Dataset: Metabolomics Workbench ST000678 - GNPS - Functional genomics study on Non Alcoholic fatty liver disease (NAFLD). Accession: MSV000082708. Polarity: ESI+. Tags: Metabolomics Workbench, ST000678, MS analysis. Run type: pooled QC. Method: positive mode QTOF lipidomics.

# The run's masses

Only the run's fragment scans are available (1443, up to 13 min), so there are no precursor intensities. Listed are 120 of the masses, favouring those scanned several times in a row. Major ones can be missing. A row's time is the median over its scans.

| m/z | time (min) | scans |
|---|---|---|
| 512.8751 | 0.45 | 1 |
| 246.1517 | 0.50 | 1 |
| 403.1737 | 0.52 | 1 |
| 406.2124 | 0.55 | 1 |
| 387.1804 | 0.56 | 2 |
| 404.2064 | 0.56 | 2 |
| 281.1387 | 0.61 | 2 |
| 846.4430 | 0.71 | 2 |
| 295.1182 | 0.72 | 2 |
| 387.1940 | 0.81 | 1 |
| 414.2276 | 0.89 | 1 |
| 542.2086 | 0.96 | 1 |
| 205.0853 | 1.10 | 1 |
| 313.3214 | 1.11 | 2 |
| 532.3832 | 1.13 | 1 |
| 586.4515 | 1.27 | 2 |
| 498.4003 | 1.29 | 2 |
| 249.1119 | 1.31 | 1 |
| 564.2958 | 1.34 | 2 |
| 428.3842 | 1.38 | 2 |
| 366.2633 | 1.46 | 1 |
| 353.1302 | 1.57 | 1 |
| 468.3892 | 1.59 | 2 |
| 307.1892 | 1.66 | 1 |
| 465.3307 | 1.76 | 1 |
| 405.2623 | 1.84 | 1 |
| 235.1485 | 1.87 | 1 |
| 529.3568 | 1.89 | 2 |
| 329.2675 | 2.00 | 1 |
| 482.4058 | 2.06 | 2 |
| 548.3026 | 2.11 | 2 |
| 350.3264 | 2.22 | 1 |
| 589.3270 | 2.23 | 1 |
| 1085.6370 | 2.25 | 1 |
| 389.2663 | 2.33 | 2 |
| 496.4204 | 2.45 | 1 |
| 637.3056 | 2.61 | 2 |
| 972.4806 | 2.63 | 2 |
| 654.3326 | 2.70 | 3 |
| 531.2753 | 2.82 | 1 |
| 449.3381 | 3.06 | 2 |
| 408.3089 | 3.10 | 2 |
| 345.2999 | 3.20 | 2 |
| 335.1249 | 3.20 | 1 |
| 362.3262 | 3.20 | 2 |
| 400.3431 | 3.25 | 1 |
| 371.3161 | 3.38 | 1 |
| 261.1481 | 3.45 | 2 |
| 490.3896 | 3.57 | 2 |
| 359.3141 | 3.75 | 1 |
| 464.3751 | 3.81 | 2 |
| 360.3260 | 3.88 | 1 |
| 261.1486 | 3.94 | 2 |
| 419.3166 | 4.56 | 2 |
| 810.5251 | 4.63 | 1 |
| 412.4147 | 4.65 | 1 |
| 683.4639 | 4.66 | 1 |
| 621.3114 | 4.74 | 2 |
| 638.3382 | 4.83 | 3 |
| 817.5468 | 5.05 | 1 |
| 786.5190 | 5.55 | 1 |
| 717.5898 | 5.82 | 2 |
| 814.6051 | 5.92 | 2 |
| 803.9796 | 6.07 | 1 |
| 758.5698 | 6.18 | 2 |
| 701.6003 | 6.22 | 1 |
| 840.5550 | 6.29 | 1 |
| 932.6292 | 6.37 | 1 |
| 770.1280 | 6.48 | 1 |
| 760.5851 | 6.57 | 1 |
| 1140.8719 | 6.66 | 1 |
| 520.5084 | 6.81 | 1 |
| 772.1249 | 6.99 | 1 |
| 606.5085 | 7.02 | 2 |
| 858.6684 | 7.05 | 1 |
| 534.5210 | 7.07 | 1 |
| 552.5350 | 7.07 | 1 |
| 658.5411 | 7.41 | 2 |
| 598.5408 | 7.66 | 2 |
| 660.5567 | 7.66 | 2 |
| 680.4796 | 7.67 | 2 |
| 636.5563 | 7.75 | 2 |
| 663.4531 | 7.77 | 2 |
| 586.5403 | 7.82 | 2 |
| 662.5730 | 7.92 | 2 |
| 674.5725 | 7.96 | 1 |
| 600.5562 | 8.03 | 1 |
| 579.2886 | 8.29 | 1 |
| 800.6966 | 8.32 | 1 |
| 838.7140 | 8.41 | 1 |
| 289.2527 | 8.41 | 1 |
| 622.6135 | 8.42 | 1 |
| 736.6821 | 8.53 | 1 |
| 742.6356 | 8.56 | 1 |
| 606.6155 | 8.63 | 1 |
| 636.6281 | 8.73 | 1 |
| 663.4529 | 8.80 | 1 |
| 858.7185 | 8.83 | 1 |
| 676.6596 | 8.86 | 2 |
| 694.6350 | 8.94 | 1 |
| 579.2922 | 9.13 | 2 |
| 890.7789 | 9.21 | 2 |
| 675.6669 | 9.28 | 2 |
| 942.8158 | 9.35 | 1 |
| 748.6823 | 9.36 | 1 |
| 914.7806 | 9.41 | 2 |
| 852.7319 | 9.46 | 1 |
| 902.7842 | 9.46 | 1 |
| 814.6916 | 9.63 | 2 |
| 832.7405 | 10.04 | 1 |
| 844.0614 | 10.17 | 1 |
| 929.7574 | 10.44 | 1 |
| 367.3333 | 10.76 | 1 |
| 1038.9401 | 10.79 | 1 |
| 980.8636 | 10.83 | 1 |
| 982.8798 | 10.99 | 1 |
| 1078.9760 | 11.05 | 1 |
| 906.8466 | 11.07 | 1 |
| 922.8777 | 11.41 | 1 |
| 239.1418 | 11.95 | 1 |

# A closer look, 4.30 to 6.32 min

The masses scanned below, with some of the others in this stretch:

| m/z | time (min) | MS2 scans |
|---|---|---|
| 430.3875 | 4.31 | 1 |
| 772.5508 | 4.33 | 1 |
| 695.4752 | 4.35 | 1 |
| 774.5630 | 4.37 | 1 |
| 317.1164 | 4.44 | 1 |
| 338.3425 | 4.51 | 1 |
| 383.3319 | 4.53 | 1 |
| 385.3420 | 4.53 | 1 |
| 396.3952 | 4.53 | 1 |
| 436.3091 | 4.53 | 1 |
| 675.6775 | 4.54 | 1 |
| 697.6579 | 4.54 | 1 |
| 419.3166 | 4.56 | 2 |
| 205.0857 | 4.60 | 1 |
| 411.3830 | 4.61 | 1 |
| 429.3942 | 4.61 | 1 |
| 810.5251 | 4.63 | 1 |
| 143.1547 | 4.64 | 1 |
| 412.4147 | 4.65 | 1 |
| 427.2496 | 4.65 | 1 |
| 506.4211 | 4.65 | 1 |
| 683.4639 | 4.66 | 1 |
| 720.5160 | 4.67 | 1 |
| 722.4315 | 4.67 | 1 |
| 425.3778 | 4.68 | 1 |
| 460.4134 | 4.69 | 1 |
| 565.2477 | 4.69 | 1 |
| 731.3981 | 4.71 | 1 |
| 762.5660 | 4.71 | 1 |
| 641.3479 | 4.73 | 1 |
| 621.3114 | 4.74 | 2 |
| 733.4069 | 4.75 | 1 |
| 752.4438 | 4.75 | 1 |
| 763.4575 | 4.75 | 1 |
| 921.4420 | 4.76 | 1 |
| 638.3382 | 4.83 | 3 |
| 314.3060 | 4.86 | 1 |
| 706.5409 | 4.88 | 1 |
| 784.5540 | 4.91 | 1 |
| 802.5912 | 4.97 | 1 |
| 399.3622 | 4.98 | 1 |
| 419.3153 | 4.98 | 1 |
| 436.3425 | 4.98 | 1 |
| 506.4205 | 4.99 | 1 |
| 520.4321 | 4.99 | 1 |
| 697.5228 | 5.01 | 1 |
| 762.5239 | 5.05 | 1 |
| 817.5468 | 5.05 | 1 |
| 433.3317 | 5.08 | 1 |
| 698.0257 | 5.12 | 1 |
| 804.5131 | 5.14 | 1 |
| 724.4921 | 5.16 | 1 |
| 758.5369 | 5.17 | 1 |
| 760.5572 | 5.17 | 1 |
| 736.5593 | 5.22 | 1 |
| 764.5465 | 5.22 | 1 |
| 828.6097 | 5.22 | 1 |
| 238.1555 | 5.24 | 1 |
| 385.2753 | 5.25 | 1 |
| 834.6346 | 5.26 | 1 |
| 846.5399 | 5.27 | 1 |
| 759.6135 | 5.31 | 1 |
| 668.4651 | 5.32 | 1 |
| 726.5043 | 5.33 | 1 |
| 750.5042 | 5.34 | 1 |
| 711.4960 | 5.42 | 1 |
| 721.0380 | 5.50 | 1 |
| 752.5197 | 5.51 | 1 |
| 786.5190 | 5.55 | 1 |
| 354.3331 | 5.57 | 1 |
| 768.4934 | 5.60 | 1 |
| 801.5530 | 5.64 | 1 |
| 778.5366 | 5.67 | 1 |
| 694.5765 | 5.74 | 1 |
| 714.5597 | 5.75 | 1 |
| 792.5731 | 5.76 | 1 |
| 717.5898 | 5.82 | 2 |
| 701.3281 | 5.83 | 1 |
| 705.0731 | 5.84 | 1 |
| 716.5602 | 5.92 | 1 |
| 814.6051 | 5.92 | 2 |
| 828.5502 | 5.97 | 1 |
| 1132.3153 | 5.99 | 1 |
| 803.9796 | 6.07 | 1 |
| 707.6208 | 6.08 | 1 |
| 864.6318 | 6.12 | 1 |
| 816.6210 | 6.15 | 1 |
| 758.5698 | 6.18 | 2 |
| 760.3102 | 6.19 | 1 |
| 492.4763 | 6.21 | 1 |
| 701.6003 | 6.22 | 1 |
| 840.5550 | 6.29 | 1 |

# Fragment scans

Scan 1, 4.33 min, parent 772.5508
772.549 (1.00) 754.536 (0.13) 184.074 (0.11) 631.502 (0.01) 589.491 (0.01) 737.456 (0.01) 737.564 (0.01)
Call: A weak lead: PC 34:3;O, C42H78NO9P, [M+H]+. This ion alone may not settle the call.
Assigned peaks:
- 772.549 precursor
- 754.536 C42H77NO8P+ (H2O lost)
- 184.074 C5H15NO4P+

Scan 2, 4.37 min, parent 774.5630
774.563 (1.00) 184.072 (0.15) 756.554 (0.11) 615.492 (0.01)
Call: Likely the lipid PC 34:2;O (C42H80NO9P, [M+H]+).
Assigned peaks:
- 774.563 precursor
- 756.554 C42H79NO8P+ (H2O lost)
- 615.492 C39H68O3P+
- 184.072 C5H15NO4P+

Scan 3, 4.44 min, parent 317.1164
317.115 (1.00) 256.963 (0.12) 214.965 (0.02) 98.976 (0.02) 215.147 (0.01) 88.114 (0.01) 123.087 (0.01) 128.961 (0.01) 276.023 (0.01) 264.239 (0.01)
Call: Formula: undetermined. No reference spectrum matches.

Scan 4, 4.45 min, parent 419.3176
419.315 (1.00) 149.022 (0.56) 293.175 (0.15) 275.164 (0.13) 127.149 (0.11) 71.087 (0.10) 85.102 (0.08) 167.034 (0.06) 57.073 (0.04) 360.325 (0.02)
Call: Composition C26H43O4+; not identified further. This scan alone may not settle the call.

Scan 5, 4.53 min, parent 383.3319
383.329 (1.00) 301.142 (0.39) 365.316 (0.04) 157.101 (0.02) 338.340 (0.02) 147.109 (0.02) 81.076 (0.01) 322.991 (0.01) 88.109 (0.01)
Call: Ion formula probably C27H43O+. May be an in-source fragment.

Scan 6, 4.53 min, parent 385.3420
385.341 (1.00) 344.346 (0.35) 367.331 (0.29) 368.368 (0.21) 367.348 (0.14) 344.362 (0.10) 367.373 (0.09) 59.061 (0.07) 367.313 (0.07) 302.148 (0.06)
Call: Ion formula probably C22H45N2O3+. This scan alone may not settle the call.

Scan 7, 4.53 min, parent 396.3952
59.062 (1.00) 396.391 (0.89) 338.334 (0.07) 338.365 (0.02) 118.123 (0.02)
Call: Ion formula probably C24H50N3O+. This ion alone may not settle the call.

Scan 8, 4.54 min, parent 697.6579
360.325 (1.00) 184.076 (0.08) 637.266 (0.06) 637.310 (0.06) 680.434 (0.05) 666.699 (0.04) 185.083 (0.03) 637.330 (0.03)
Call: Composition C44H86N2NaO2+; not identified further. This scan alone may not settle the call.

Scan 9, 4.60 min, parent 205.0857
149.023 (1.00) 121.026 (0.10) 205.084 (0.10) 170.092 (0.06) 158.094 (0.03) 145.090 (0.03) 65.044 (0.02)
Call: Likely Monobutyl phthalate, CCCCOC(=O)c1ccccc1C(=O)O (C12H14O4, [M+H-H2O]+). This scan alone may not settle the call.
Chance of each structure for C12H14O4 [M+H-H2O]+:
- Monobutyl phthalate, CCCCOC(=O)c1ccccc1C(=O)O (73%)
- none of these (27%)
Assigned peaks:
- 205.084 precursor
- 149.023 C8H5O3+ (piece *C(=O)c1ccccc1C(=O)O)

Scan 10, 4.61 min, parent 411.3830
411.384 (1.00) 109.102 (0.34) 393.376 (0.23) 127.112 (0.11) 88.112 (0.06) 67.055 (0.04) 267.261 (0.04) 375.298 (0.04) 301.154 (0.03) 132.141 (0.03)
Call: Ion formula probably C26H51O3+. This scan alone may not settle the call.
Assigned peaks:
- 411.384 precursor
- 127.112 C8H15O+
- 109.102 C8H13+
- 67.055 C5H7+

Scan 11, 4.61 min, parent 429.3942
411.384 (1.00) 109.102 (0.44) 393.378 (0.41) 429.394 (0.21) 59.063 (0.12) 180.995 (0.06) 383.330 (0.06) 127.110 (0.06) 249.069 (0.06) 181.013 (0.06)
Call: Ion formula probably C26H53O4+. This ion alone may not settle the call.
Assigned peaks:
- 429.394 precursor
- 411.384 C26H51O3+ (H2O lost)
- 109.102 C8H13+

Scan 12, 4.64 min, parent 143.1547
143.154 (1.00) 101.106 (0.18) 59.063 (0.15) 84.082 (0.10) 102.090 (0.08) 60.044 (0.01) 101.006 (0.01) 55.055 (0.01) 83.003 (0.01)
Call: Ion C8H19N2+, likely [M+H]+ of C8H18N2; structure open.

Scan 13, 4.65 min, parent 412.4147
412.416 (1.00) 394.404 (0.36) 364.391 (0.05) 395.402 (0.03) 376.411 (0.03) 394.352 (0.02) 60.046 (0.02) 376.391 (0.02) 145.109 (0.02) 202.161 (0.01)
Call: Mass differences fit H2O to 394.404. Tentative formulas, best first: C26H54NO2+, score 0.95. If right, neutral C26H53NO2, [M+H]+. Assuming C26H54NO2+: fragments: 394.404 C26H52NO+, 376.391 C26H50N+, 364.391 C25H50N+. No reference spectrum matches.

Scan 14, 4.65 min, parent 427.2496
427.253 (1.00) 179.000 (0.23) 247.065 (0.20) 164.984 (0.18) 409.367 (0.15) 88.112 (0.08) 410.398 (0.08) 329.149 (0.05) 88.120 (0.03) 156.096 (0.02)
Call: By mass alone: 88.112 C5H14N+. Formula: undetermined. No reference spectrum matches.

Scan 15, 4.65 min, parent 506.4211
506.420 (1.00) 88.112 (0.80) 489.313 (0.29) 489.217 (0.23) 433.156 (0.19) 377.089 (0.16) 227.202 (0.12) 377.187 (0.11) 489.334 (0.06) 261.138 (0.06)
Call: By mass alone: 88.112 C5H14N+. Formula: undetermined. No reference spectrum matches.

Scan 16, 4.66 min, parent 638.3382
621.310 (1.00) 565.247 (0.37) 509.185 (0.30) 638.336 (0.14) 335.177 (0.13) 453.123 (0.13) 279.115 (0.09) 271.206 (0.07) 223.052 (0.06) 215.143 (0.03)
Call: Ion formula probably C33H54NO7P2+.
Chance of each structure for C33H50O7P2 [M+NH4]+:
- CC(C)(C)c1ccc(OP2OCC3(CO2)COP(=O)(Oc2ccc(C(C)(C)C)cc2C(C)(C)C)OC3)c(C(C)(C)C)c1 (39%)
- none of these (61%)
Assigned peaks:
- 638.336 precursor
- 621.310 C33H51O7P2+ (NH3 lost)
- 565.247 C29H43O7P2+ (C4H11N lost)
- 509.185 C25H35O7P2+
- 453.123 C21H27O7P2+
- 271.206 C19H27O+
- 223.052 C11H12O3P+

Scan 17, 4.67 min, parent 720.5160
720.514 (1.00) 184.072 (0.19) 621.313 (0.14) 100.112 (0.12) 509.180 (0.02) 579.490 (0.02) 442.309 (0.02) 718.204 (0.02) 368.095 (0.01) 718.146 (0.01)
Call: By mass alone: 100.112 C6H14N+. Formula: undetermined. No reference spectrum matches.

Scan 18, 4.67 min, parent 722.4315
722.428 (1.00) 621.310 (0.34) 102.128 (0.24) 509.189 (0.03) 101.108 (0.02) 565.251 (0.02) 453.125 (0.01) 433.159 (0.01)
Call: By mass alone: 102.128 C6H16N+, 101.108 C5H13N2+. Tentative formulas, best first: C35H64NO14+, score 0.26. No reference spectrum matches.

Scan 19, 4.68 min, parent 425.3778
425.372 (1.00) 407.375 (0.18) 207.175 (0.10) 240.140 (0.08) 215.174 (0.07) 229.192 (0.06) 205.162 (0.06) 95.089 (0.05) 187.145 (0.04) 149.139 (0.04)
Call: By mass alone: 149.139 C5H17N4O+. Formula: undetermined. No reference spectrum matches.

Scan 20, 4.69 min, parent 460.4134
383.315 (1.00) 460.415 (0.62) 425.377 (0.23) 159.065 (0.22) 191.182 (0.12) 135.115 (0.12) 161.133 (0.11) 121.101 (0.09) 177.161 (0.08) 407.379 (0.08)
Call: Composition C30H54NO2+; not identified further. This scan alone may not settle the call.

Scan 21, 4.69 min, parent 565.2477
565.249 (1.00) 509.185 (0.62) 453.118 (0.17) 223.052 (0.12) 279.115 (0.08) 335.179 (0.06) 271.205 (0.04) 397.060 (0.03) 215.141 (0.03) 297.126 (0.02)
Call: Ion formula probably C29H43O7P2+.
Assigned peaks:
- 565.249 precursor
- 509.185 C25H35O7P2+ (C4H8 lost)
- 397.060 C17H19O7P2+
- 271.205 C19H27O+
- 223.052 C11H12O3P+

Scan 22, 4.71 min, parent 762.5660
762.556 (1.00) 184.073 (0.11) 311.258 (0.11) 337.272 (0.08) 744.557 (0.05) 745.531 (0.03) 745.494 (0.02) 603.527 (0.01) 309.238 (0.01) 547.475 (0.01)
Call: A weak lead: PS O-35:1, C41H80NO9P, [M+H]+.
Assigned peaks:
- 762.556 precursor
- 744.557 C41H79NO8P+ (H2O lost)
- 337.272 C21H37O3+
- 311.258 C19H35O3+
- 184.073 C5H15NO4P+

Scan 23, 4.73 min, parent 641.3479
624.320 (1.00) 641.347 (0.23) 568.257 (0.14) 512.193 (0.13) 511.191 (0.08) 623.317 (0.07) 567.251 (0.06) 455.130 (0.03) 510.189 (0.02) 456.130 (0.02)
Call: Mass differences fit NH3 to 624.320. Tentative formulas, best first: C41H45N4O3+, score 0.33. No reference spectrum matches.

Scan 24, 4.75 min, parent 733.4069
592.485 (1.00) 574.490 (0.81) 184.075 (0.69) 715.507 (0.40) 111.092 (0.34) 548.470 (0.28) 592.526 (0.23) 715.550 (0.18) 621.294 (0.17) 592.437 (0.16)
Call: By mass alone: 111.092 C6H11N2+. Formula: undetermined. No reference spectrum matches.

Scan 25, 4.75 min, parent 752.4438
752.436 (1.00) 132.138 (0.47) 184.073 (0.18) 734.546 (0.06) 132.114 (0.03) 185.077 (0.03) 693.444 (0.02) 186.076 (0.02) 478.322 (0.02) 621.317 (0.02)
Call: By mass alone: 132.138 C7H18NO+, 132.114 C5H14N3O+. Formula: undetermined. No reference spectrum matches.

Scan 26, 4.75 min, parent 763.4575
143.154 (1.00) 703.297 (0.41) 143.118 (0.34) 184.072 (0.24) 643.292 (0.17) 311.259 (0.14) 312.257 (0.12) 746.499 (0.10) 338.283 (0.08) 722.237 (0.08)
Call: By mass alone: 143.154 C8H19N2+, 143.118 C7H15N2O+. Formula: undetermined. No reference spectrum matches.

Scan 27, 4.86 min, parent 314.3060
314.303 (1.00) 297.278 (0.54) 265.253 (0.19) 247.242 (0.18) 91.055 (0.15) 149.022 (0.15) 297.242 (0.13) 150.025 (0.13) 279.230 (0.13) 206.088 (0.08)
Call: A weak lead: FA 18:1 methyl ester, C19H36O2, [M+NH4]+. This scan alone may not settle the call.
Assigned peaks:
- 314.303 precursor
- 297.278 C19H37O2+ (NH3 lost)
- 265.253 C18H33O+
- 247.242 C18H31+
- 91.055 C7H7+

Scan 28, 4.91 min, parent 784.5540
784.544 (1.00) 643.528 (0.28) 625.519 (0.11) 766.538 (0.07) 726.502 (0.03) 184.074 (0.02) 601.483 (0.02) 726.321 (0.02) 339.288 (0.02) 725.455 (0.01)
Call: Ion formula probably C43H79NO9P+. Class: Glycerophospholipids.
Assigned peaks:
- 784.544 precursor
- 766.538 C43H77NO8P+ (H2O lost)
- 726.502 C40H73NO8P+ (C3H6O lost)
- 643.528 C41H71O5+
- 601.483 C38H65O5+
- 339.288 C21H39O3+

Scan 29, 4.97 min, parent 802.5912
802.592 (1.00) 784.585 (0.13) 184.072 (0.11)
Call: Ion formula probably C44H85NO9P+.
Assigned peaks:
- 802.592 precursor
- 784.585 C44H83NO8P+ (H2O lost)
- 184.072 C5H15NO4P+

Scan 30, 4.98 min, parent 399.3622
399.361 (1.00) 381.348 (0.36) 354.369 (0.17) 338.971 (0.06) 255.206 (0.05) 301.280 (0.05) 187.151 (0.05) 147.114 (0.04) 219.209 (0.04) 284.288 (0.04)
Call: Ion C28H47O+, likely [M+H]+ of C28H46O; structure open.

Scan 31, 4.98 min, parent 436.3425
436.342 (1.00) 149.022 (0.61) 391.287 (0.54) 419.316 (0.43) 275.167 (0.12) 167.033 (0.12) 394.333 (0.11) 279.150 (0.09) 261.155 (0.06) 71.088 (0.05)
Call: Ion C26H46NO4+, likely [M+NH4]+ of C26H42O4; structure open. Class: Benzene and substituted derivatives. This scan alone may not settle the call.
Assigned peaks:
- 436.342 precursor
- 419.316 C26H43O4+ (NH3 lost)
- 394.333 C24H44NO3+ (C2H2O lost)
- 167.033 C8H7O4+
- 149.022 C8H5O3+

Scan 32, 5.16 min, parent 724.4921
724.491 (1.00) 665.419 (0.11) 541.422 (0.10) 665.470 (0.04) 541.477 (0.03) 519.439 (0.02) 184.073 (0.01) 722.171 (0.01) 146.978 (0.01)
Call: Composition C38H72NNaO8P+; not identified further. Class: Glycerophospholipids.

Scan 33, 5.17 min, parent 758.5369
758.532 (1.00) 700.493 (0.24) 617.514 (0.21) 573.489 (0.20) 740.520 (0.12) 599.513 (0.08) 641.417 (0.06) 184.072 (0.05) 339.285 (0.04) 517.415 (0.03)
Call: Ion formula probably C41H77NO9P+. This scan alone may not settle the call.
Assigned peaks:
- 758.532 precursor
- 740.520 C41H75NO8P+ (H2O lost)
- 700.493 C38H71NO8P+ (C3H6O lost)
- 641.417 C35H62O8P+
- 617.514 C39H69O5+
- 599.513 C36H72O4P+
- 573.489 C37H65O4+
- 184.072 C5H15NO4P+

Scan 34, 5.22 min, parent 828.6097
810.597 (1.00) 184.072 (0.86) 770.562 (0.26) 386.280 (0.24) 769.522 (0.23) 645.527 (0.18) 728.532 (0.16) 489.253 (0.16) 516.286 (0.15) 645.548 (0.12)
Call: A weak lead: PC 38:3;O, C46H86NO9P, [M+H]+. This scan alone may not settle the call.
Assigned peaks:
- 810.597 C46H85NO8P+ (H2O lost)
- 728.532 C41H77O8P+•
- 516.286 C26H45O8P+•
- 386.280 C21H41NO3P+
- 184.072 C5H15NO4P+

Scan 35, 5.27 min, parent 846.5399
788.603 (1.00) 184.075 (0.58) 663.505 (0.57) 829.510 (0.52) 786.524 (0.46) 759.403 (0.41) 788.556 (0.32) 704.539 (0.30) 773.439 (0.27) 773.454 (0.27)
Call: Mass differences fit NH3 to 829.510. Formula: undetermined. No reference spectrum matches.

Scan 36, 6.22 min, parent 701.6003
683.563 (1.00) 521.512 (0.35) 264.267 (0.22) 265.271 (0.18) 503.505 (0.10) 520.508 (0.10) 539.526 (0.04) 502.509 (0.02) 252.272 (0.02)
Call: Ion formula probably C40H82N2O5P+. This ion alone may not settle the call.
Assigned peaks:
- 520.508 C34H66NO2+
- 264.267 C18H34N+

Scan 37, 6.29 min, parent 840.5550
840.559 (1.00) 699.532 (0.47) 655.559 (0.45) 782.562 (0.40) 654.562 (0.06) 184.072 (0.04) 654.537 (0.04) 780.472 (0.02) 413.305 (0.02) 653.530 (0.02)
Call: Composition C49H79NO8P+; not identified further. Class: Glycerophospholipids. This scan alone may not settle the call.
Assigned peaks:
- 840.559 precursor
- 782.562 C48H79O6P+•
- 184.072 C5H15NO4P+

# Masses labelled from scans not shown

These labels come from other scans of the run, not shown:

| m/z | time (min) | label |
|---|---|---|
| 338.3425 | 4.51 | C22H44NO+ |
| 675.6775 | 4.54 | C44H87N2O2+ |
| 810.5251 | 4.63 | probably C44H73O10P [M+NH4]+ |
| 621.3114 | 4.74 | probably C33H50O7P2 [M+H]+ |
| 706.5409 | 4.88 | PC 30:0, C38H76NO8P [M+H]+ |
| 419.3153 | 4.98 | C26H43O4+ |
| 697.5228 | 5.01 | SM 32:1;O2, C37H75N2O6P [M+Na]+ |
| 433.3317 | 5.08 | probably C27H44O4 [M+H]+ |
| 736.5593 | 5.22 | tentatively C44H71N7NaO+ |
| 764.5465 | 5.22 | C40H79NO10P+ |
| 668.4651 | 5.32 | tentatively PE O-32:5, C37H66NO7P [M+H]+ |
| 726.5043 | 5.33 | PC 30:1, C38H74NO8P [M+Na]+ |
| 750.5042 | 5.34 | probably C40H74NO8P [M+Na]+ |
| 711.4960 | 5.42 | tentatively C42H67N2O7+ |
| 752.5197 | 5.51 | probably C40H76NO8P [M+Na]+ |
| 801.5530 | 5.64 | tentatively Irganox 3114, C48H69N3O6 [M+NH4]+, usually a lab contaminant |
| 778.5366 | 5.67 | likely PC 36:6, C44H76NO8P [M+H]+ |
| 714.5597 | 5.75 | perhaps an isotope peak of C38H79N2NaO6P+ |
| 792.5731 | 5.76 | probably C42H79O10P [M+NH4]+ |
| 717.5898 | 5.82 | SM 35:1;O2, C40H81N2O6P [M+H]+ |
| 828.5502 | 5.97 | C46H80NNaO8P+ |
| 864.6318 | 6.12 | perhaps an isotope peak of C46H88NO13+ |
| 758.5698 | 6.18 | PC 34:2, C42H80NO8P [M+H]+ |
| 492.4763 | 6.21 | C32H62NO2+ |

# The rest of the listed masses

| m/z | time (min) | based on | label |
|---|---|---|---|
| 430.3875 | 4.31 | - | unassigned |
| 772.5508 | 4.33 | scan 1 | tentatively PC 34:3;O, C42H78NO9P [M+H]+ |
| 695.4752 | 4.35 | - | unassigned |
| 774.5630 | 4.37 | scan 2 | likely PC 34:2;O, C42H80NO9P [M+H]+ |
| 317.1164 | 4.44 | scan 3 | unassigned |
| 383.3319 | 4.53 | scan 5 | tentatively C27H43O+ |
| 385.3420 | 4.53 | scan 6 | tentatively C22H45N2O3+ |
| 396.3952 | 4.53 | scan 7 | tentatively C24H50N3O+ |
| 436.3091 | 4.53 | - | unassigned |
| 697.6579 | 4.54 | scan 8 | probably C44H86N2NaO2+ |
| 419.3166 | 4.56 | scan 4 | probably C26H43O4+ |
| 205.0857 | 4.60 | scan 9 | likely Monobutyl phthalate, C12H14O4 [M+H-H2O]+, usually a lab contaminant |
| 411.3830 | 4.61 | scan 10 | tentatively C26H51O3+ |
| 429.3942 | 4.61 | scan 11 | tentatively C26H53O4+ |
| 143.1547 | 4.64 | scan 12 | probably C8H18N2 [M+H]+ |
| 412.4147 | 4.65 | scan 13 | unassigned |
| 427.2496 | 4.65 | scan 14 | unassigned |
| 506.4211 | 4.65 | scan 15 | unassigned |
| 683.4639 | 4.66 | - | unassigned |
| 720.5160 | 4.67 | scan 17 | unassigned |
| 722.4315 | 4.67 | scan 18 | unassigned |
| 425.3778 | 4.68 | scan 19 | unassigned |
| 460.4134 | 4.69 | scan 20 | probably C30H54NO2+ |
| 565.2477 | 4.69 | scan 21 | tentatively C29H43O7P2+ |
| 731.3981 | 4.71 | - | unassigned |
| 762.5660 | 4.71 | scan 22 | tentatively PS O-35:1, C41H80NO9P [M+H]+ |
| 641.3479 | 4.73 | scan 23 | unassigned |
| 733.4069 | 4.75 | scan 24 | unassigned |
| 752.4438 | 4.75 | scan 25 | unassigned |
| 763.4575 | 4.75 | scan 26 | unassigned |
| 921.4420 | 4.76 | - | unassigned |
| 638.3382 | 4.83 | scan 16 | tentatively C33H54NO7P2+ |
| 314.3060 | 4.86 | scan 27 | tentatively FA 18:1 methyl ester, C19H36O2 [M+NH4]+ |
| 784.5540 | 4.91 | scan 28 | tentatively C43H79NO9P+ |
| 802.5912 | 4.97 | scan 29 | tentatively C44H85NO9P+ |
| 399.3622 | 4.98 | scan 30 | probably C28H46O [M+H]+ |
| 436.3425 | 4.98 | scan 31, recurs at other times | probably C26H42O4 [M+NH4]+ (perhaps background, or a peak's tail) |
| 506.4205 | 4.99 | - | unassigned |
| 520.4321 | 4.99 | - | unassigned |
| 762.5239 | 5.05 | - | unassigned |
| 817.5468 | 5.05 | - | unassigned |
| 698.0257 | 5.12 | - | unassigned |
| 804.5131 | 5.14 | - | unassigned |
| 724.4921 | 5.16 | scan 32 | C38H72NNaO8P+ |
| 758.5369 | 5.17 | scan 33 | tentatively C41H77NO9P+ |
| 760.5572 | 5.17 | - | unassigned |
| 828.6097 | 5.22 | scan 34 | tentatively PC 38:3;O, C46H86NO9P [M+H]+ |
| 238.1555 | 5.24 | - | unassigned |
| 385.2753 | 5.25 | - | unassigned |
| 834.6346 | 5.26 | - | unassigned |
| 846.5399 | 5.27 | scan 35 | unassigned |
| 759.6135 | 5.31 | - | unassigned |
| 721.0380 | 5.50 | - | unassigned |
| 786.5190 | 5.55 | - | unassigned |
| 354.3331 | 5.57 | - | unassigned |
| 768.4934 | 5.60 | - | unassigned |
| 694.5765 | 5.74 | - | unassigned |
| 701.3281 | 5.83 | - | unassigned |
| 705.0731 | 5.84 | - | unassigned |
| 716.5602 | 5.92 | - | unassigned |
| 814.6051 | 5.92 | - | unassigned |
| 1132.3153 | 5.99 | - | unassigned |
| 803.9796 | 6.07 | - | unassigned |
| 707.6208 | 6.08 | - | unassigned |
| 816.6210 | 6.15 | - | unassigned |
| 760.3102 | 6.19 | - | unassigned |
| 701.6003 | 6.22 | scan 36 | tentatively C40H82N2O5P+ |
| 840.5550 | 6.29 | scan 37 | probably C49H79NO8P+ |